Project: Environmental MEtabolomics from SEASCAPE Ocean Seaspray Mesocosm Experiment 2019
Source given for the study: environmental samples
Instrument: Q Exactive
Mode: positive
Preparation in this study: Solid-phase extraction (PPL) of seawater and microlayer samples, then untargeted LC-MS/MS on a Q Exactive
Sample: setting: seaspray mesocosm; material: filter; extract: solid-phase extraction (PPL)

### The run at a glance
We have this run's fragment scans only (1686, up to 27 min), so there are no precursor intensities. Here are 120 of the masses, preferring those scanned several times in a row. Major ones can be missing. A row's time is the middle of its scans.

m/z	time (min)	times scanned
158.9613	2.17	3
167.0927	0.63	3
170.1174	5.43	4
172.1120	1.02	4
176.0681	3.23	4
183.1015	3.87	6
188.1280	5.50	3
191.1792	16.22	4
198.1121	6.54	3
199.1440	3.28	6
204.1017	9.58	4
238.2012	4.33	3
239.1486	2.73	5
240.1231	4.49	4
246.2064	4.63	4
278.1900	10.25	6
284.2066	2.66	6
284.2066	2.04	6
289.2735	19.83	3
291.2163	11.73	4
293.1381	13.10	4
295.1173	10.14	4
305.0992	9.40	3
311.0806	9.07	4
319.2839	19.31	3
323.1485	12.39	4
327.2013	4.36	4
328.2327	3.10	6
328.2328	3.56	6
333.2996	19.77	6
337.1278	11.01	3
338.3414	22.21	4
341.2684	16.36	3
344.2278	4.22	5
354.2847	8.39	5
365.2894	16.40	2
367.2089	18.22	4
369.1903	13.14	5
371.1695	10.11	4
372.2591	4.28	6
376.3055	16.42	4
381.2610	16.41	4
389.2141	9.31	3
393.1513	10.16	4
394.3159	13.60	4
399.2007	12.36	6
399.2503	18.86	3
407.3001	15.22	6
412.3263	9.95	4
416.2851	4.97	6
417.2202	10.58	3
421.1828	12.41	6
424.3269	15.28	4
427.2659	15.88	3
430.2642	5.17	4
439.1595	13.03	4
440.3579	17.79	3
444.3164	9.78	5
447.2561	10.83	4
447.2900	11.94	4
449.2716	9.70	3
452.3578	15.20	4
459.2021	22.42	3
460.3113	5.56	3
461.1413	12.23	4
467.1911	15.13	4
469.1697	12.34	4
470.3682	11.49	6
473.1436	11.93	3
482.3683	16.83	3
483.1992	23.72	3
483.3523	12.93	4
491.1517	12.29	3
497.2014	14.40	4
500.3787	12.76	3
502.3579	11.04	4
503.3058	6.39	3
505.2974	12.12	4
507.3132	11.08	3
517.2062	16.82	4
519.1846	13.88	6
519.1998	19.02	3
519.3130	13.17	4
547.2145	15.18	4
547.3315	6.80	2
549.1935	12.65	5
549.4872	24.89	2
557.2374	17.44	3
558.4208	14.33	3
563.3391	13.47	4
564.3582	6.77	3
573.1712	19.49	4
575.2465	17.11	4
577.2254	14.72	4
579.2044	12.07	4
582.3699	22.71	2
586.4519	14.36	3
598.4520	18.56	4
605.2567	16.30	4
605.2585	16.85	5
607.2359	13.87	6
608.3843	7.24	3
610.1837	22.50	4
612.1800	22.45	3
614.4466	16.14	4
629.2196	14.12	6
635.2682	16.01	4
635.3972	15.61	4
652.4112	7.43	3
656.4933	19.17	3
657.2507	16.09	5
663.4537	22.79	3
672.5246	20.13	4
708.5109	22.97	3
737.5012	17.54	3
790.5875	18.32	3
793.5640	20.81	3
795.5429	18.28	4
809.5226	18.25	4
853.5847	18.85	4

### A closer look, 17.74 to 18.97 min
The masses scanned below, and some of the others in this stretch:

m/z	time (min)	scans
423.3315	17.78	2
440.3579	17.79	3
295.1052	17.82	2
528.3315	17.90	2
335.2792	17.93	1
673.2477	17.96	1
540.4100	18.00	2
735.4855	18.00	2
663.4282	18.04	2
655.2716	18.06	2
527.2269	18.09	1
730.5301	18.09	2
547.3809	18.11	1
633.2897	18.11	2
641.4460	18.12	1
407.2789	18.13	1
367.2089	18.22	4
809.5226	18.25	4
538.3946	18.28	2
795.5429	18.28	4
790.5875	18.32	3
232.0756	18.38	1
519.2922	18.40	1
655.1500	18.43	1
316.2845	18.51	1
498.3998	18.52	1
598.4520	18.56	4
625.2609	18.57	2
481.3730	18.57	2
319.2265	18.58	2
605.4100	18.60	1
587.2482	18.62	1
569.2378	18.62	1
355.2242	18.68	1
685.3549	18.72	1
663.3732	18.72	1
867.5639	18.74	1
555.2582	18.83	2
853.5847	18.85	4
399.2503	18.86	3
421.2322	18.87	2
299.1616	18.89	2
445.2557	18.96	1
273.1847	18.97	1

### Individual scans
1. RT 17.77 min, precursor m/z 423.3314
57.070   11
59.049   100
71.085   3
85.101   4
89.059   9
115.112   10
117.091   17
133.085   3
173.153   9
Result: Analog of PPG (7) (CC(O)COC(C)COC(C)COC(C)COC(C)COC(C)COC(C)CO); mass difference -1.9793, +CH2 -O. Formula C22H46O7, [M+H]+. The formula is firmer than the structure.
Assigned peaks: 57.070 C4H9+; 59.049 C3H7O+; 89.059 C4H9O2+; 115.112 C7H15O+; 117.091 C6H13O2+; 173.153 C10H21O2+

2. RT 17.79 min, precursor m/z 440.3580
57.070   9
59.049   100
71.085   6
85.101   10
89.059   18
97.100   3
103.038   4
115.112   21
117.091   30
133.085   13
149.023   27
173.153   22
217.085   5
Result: Elutes with scan 1, and together they fit one molecule, C22H46O7, as [M+H]+ there and [M+NH4]+ here. So this ion is probably C22H50NO7+.
Candidates for C22H46O7 [M+NH4]+, with the chance of each: CCCCOCC(C)OCC(C)OCC(C)OCC(C)OCC(C)OCC(C)O, p=0.44; CCCCOC(C)COC(C)COC(C)COC(C)COC(C)COC(C)CO, p=0.14; CC(C)COC(C)COC(C)COC(C)COC(C)COC(C)COC(C)CO, p=0.05; not listed, p=0.37
Assigned peaks: 57.070 C4H9+; 59.049 C3H7O+; 71.085 C5H11+; 85.101 C6H13+; 89.059 C4H9O2+; 115.112 C7H15O+; 117.091 C6H13O2+; 133.085 C6H13O3+; 173.153 C10H21O2+

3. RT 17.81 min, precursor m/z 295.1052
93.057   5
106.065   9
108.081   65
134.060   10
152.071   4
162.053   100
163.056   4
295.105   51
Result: Likely formula C15H13F3N2O ([M+H]+, ion C15H14F3N2O+). (p = 1.00). Likely class: Benzene and substituted derivatives.
Candidates for C15H13F3N2O [M+H]+, with the chance of each: 1-(4-methylphenyl)-3-[3-(trifluoromethyl)phenyl]urea, Cc1ccc(NC(=O)Nc2cccc(C(F)(F)F)c2)cc1, p=0.48; 1-(2-methylphenyl)-3-[3-(trifluoromethyl)phenyl]urea, Cc1ccccc1NC(=O)Nc1cccc(C(F)(F)F)c1, p=0.09; not listed, p=0.43
Assigned peaks: 106.065 C7H8N+ loss of C8H6F3NO; 108.081 C7H10N+ loss of C8H4F3NO; 134.060 C8H8NO+ loss of C7H6F3N; 162.053 C7H7F3N+ loss of C8H7NO; 295.105 precursor

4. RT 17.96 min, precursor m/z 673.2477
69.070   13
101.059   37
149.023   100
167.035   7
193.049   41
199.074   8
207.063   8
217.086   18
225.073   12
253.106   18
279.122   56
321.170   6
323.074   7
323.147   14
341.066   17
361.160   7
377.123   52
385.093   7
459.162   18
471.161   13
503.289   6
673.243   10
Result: Best ion formula, uncertain: C32H42NaO14+. A better scan would help confirm this. (p = 0.60).
Assigned peaks: 69.070 C5H9+; 101.059 C5H9O2+; 149.023 C8H5O3+; 167.035 C8H7O4+; 193.049 C10H9O4+; 199.074 C13H11O2+; 207.063 C9H12NaO4+; 217.086 C13H13O3+; 225.073 C9H14NaO5+; 253.106 C13H17O5+; 279.122 C15H19O5+; 321.170 C18H25O5+; 323.074 C13H16NaO8+; 323.147 C15H24NaO6+; 341.066 C18H13O7+; 361.160 C18H26NaO6+; 377.123 C19H21O8+; 459.162 C22H28NaO9+; 471.161 C23H28NaO9+; 673.243 precursor

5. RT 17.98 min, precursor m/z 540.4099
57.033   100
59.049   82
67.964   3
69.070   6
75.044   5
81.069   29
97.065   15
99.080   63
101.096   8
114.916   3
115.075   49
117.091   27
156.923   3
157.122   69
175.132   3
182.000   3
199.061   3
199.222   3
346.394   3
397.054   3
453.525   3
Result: Likely formula C27H54O9 ([M+NH4]+, ion C27H58NO9+). (p = 0.90).
Candidates for C27H54O9 [M+NH4]+, with the chance of each: C=CCOCC(C)OCC(C)OCC(C)OCC(C)OCC(C)OCC(C)OCC(C)OCC(C)O (in silico), p=0.19; C=CCOC(C)COC(C)COC(C)COC(C)COC(C)COC(C)COC(C)COC(C)CO (in silico), p=0.03; not listed, p=0.78
Assigned peaks: 57.033 C3H5O+; 59.049 C3H7O+; 69.070 C5H9+; 75.044 C3H7O2+; 81.069 C6H9+; 97.065 C6H9O+; 99.080 C6H11O+; 101.096 C6H13O+; 115.075 C6H11O2+; 117.091 C6H13O2+; 157.122 C9H17O2+

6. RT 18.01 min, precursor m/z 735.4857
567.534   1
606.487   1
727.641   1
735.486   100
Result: Best ion formula, uncertain: C36H72NaO13+. This ion alone may not settle the call.

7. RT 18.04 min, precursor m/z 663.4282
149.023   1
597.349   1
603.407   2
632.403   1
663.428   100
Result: Best ion formula, uncertain: C38H63O7S+. (p = 0.51).
Assigned peaks: 149.023 C8H5O3+; 603.407 C36H59O5S+ loss of C2H4O2; 663.428 precursor

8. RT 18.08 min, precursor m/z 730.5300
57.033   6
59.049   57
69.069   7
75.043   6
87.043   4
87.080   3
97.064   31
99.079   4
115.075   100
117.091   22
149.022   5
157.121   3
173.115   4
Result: Likely formula C36H72O13 ([M+NH4]+, ion C36H76NO13+). (p = 0.89).
Candidates for C36H72O13 [M+NH4]+, with the chance of each: CC(O)COC(C)COC(C)COC(C)COC(C)COC(C)COC(C)COC(C)COC(C)COC(C)COC(C)COCC1CO1 (in silico), p=0.14; not listed, p=0.86
Assigned peaks: 57.033 C3H5O+; 59.049 C3H7O+; 69.069 C5H9+; 75.043 C3H7O2+; 87.043 C4H7O2+; 97.064 C6H9O+; 99.079 C6H11O+; 115.075 C6H11O2+; 117.091 C6H13O2+; 149.022 C8H5O3+

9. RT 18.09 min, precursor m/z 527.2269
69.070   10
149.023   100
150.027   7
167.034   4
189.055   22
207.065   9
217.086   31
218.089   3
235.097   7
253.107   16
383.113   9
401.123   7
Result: Best ion formula, uncertain: C29H35O9+. (p = 0.64).
Assigned peaks: 69.070 C5H9+; 149.023 C8H5O3+; 167.034 C8H7O4+; 189.055 C11H9O3+; 207.065 C11H11O4+; 217.086 C13H13O3+; 235.097 C13H15O4+; 253.107 C13H17O5+; 383.113 C21H19O7+ loss of C8H16O2; 401.123 C21H21O8+ loss of C8H14O

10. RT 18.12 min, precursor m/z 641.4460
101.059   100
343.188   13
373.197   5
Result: Best ion formula, uncertain: C32H65O12+. (p = 0.55).
Candidates for C32H64O12 [M+H]+, with the chance of each: CCCCCCCCCOCCOCCOCCOCCOCCOCCOCCOCCOCCOCCOCC1CO1, p=0.17; not listed, p=0.83
Assigned peaks: 101.059 C5H9O2+

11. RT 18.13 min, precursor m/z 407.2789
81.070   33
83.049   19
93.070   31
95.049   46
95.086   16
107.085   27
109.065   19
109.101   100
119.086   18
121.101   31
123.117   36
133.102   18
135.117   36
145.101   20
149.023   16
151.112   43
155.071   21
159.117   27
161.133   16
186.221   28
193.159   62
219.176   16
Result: Ion formula C24H39O5+; adduct and structure open. (p = 1.00).
Assigned peaks: 81.070 C6H9+; 83.049 C5H7O+; 93.070 C7H9+; 95.049 C6H7O+; 95.086 C7H11+; 107.085 C8H11+; 109.065 C7H9O+; 109.101 C8H13+; 119.086 C9H11+; 121.101 C9H13+; 123.117 C9H15+; 133.102 C10H13+; 135.117 C10H15+; 145.101 C11H13+; 149.023 C8H5O3+; 151.112 C10H15O+; 155.071 C8H11O3+; 159.117 C12H15+; 161.133 C12H17+; 193.159 C13H21O+

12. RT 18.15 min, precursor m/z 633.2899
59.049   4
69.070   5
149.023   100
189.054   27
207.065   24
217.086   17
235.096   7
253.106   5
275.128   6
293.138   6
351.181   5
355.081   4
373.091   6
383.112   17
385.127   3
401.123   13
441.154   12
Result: Best ion formula, uncertain: C33H45O12+. (p = 0.58).
Assigned peaks: 59.049 C3H7O+; 69.070 C5H9+; 149.023 C8H5O3+; 189.054 C11H9O3+; 207.065 C11H11O4+; 217.086 C13H13O3+; 235.096 C13H15O4+; 253.106 C13H17O5+; 275.128 C16H19O4+; 293.138 C16H21O5+; 351.181 C19H27O6+; 355.081 C19H15O7+; 373.091 C19H17O8+; 383.112 C21H19O7+; 401.123 C21H21O8+; 441.154 C24H25O8+ loss of C9H20O4

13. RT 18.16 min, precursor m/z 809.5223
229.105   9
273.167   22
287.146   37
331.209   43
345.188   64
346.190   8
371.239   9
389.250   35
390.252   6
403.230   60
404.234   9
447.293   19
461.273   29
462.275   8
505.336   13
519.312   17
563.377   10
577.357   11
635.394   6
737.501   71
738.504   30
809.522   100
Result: Best ion formula, uncertain: C39H78NaO15+. This ion alone may not settle the call. (p = 0.69).
Assigned peaks: 229.105 C9H18NaO5+; 273.167 C12H26NaO5+; 287.146 C12H24NaO6+; 331.209 C15H32NaO6+; 345.188 C15H30NaO7+; 371.239 C18H36NaO6+; 389.250 C18H38NaO7+; 403.230 C18H36NaO8+; 505.336 C26H49O9+; 519.312 C24H48NaO10+; 809.522 precursor

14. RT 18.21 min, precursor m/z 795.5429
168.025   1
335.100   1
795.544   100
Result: [M+Na]+ of C39H80O14, probably CC(O)COC(C)COC(C)COC(C)COC(C)COC(C)COC(C)COC(C)COC(C)COC(C)COC(C)COC(C)COC(C)CO. This ion alone may not settle the call. (p = 0.72)

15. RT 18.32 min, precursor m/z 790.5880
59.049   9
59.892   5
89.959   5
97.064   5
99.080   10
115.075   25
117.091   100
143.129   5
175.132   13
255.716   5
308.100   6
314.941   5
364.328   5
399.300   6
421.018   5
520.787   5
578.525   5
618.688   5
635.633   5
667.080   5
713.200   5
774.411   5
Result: Elutes with scan 14, and together they fit one molecule, C39H80O14, as [M+Na]+ there and [M+NH4]+ here. [M+NH4]+ of C39H80O14, probably CC(O)COC(C)COC(C)COC(C)COC(C)COC(C)COC(C)COC(C)COC(C)COC(C)COC(C)COC(C)COC(C)CO. (p = 0.73). Likely class: Organooxygen compounds.
Candidates for C39H80O14 [M+NH4]+, with the chance of each: CC(O)COC(C)COC(C)COC(C)COC(C)COC(C)COC(C)COC(C)COC(C)COC(C)COC(C)COC(C)COC(C)CO, p=0.73; not listed, p=0.27
Assigned peaks: 59.049 C3H7O+; 97.064 C6H9O+; 99.080 C6H11O+; 115.075 C6H11O2+; 117.091 C6H13O2+; 175.132 C9H19O3+

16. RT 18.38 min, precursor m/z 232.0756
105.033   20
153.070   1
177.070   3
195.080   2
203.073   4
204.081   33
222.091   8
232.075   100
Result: [M+H-H2O]+ of C16H11NO2, probably 2-Cyano-3,3-diphenylacrylic acid, N#CC(C(=O)O)=C(c1ccccc1)c1ccccc1. (p = 0.80). Likely class: Benzene and substituted derivatives.
Candidates for C16H11NO2 [M+H-H2O]+, with the chance of each: 2-Cyano-3,3-diphenylacrylic acid, N#CC(C(=O)O)=C(c1ccccc1)c1ccccc1, p=0.80; not listed, p=0.20
Assigned peaks: 105.033 C7H5O+ loss of C9H5N; 177.070 C14H9+ loss of C2HNO; 203.073 C15H9N+•; 204.081 C15H10N+ loss of CO; 232.075 precursor

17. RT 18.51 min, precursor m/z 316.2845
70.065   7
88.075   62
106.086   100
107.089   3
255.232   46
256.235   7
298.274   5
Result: [M+H]+ of C18H37NO3; probably N,N-bis(2-hydroxyethyl)tetradecanamide, CCCCCCCCCCCCCC(=O)N(CCO)CCO or a near isomer. (p = 0.73).
Assigned peaks: 70.065 C4H8N+; 88.075 C4H10NO+; 106.086 C4H12NO2+; 255.232 C16H31O2+ loss of C2H7NO; 298.274 C18H36NO2+ loss of H2O

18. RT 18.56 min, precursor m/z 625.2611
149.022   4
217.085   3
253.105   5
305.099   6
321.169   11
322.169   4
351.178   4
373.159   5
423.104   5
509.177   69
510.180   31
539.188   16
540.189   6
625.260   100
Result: Likely formula C32H42O11 ([M+Na]+, ion C32H42NaO11+). (p = 0.86).
Assigned peaks: 305.099 C14H18NaO6+; 321.169 C18H25O5+; 351.178 C17H28NaO6+; 423.104 C21H20NaO8+; 509.177 C26H30NaO9+ loss of C6H12O2; 539.188 C27H32NaO10+ loss of C5H10O; 625.260 precursor

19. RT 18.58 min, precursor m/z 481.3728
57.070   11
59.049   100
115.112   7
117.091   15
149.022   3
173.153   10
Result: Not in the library, but it fragments like PPG (8) (CC(O)COC(C)COC(C)COC(C)COC(C)COC(C)COC(C)COC(C)CO) offset by -1.9793 = +CH2 -O. Likely C25H52O8, observed as [M+H]+. The scaffold is a hypothesis.
Assigned peaks: 57.070 C4H9+; 59.049 C3H7O+; 115.112 C7H15O+; 117.091 C6H13O2+; 173.153 C10H21O2+

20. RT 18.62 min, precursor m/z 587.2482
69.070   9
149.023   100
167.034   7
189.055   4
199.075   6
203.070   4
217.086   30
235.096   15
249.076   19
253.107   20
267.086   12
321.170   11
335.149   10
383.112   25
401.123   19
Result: Best ion formula, uncertain: C31H39O11+. (p = 0.82).
Assigned peaks: 69.070 C5H9+; 149.023 C8H5O3+; 167.034 C8H7O4+; 189.055 C11H9O3+; 199.075 C13H11O2+; 203.070 C12H11O3+; 217.086 C13H13O3+; 235.096 C13H15O4+; 249.076 C13H13O5+; 253.107 C13H17O5+; 267.086 C13H15O6+; 335.149 C18H23O6+; 383.112 C21H19O7+; 401.123 C21H21O8+ loss of C10H18O3

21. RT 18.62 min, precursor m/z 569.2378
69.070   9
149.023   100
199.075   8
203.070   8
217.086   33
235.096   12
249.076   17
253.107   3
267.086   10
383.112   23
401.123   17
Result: Best ion formula, uncertain: C31H37O10+. (p = 0.64).
Assigned peaks: 69.070 C5H9+; 149.023 C8H5O3+; 199.075 C13H11O2+; 203.070 C12H11O3+; 217.086 C13H13O3+; 235.096 C13H15O4+; 249.076 C13H13O5+; 267.086 C13H15O6+; 383.112 C21H19O7+ loss of C10H18O3; 401.123 C21H21O8+ loss of C10H16O2

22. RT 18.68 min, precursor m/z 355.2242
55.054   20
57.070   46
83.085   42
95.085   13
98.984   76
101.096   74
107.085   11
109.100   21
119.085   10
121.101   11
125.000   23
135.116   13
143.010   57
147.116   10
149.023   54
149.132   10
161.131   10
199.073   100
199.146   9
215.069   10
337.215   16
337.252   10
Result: Likely formula C16H35O6P ([M+H]+, ion C16H36O6P+). (p = 0.90). Likely class: Organic phosphoric acids and derivatives.
Candidates for C16H35O6P [M+H]+, with the chance of each: CCCCOCCOP(=O)(OCCCC)OCCOCCCC (in silico), p=0.22; not listed, p=0.78
Assigned peaks: 55.054 C4H7+; 57.070 C4H9+; 83.085 C6H11+; 95.085 C7H11+; 98.984 H4O4P+; 101.096 C6H13O+; 107.085 C8H11+; 109.100 C8H13+; 119.085 C9H11+; 121.101 C9H13+; 125.000 C2H6O4P+; 135.116 C10H15+; 143.010 C2H8O5P+; 147.116 C11H15+; 149.132 C11H17+; 199.073 C6H16O5P+ loss of C10H20O

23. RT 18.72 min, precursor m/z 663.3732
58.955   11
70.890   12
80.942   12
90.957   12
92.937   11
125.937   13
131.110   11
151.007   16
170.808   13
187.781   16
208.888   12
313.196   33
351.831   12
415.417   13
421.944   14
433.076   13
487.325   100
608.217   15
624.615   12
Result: Ion formula C36H55O11+; adduct and structure open. This ion alone may not settle the call.

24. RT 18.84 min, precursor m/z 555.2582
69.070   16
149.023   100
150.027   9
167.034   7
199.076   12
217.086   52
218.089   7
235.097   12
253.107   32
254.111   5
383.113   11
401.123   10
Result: Best ion formula, uncertain: C31H39O9+. This ion alone may not settle the call. (p = 0.63).
Assigned peaks: 69.070 C5H9+; 149.023 C8H5O3+; 167.034 C8H7O4+; 199.076 C13H11O2+; 217.086 C13H13O3+; 235.097 C13H15O4+; 253.107 C13H17O5+; 383.113 C21H19O7+ loss of C10H20O2; 401.123 C21H21O8+ loss of C10H18O

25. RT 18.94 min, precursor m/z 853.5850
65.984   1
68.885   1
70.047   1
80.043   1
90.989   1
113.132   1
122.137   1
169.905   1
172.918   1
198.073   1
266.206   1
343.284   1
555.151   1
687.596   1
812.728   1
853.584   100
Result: Best ion formula, uncertain: C42H86NaO15+. This ion alone may not settle the call.

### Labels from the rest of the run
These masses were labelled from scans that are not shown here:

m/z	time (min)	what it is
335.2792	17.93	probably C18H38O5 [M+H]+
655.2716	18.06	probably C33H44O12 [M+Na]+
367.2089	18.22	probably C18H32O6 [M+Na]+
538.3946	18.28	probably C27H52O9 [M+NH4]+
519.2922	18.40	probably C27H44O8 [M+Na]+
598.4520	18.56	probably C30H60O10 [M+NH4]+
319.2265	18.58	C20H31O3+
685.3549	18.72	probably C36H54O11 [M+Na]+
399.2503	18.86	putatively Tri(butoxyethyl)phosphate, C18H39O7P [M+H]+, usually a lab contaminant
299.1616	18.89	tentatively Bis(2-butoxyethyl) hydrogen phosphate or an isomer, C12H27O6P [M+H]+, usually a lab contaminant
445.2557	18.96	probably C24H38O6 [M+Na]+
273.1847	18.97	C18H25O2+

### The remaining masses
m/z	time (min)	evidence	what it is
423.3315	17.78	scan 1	probably C22H46O7 [M+H]+
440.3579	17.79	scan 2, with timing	probably [M+NH4]+ of the molecule that gives 423.3315 (C22H46O7)
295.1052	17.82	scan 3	probably C15H13F3N2O [M+H]+
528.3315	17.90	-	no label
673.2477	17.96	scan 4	tentatively C32H42NaO14+
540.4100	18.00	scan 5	probably C27H54O9 [M+NH4]+
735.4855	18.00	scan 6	tentatively C36H72NaO13+
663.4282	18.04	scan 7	tentatively C38H63O7S+
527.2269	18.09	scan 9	tentatively C29H35O9+
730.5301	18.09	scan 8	probably C36H72O13 [M+NH4]+
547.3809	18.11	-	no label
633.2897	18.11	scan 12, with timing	probably [M+H]+ of the molecule that gives 655.2716 (C33H44O12)
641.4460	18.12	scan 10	tentatively C32H65O12+
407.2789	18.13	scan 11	C24H39O5+
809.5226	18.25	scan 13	tentatively C39H78NaO15+
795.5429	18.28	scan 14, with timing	probably [M+Na]+ of the molecule that gives 790.5875 (C39H80O14), usually a lab contaminant
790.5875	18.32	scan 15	likely CC(O)COC(C)COC(C)COC(C)COC(C)COC(C)COC(C)COC(C)COC(C)COC(C)COC(C)COC(C)COC(C)CO, C39H80O14 [M+NH4]+, usually a lab contaminant
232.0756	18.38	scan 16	likely 2-Cyano-3,3-diphenylacrylic acid, C16H11NO2 [M+H-H2O]+
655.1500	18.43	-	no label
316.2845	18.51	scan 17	likely N,N-bis(2-hydroxyethyl)tetradecanamide or an isomer, C18H37NO3 [M+H]+, usually a lab contaminant
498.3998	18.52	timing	probably [M+NH4]+ of the molecule that gives 481.3730 (C25H52O8)
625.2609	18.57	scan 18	probably C32H42O11 [M+Na]+
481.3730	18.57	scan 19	probably C25H52O8 [M+H]+
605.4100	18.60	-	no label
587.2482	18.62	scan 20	tentatively C31H39O11+
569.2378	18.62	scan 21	tentatively C31H37O10+
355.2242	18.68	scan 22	probably C16H35O6P [M+H]+
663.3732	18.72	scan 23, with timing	probably [M+H]+ of the molecule that gives 685.3549 (C36H54O11)
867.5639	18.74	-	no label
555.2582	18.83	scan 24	tentatively C31H39O9+
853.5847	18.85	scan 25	tentatively C42H86NaO15+
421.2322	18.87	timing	probably [M+Na]+ of the molecule that gives 399.2503 (putatively Tri(butoxyethyl)phosphate), usually a lab contaminant

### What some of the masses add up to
- At 17.78 min, 2 masses probably come from one molecule, C22H46O7: 423.3315 [M+H]+ and 440.3579 [M+NH4]+.
- At 18.06 min, 2 masses probably come from one molecule, C33H44O12: 655.2716 [M+Na]+ and 633.2897 [M+H]+.
- At 18.32 min, 2 masses probably come from one molecule, likely CC(O)COC(C)COC(C)COC(C)COC(C)COC(C)COC(C)COC(C)COC(C)COC(C)COC(C)COC(C)COC(C)CO (C39H80O14), usually a lab contaminant: 790.5875 [M+NH4]+ and 795.5429 [M+Na]+.
- At 18.57 min, 2 masses probably come from one molecule, C25H52O8: 481.3730 [M+H]+ and 498.3998 [M+NH4]+.
- At 18.72 min, 2 masses probably come from one molecule, C36H54O11: 685.3549 [M+Na]+ and 663.3732 [M+H]+.
- At 18.86 min, 2 masses probably come from one molecule, putatively Tri(butoxyethyl)phosphate (C18H39O7P), usually a lab contaminant: 399.2503 [M+H]+ and 421.2322 [M+Na]+.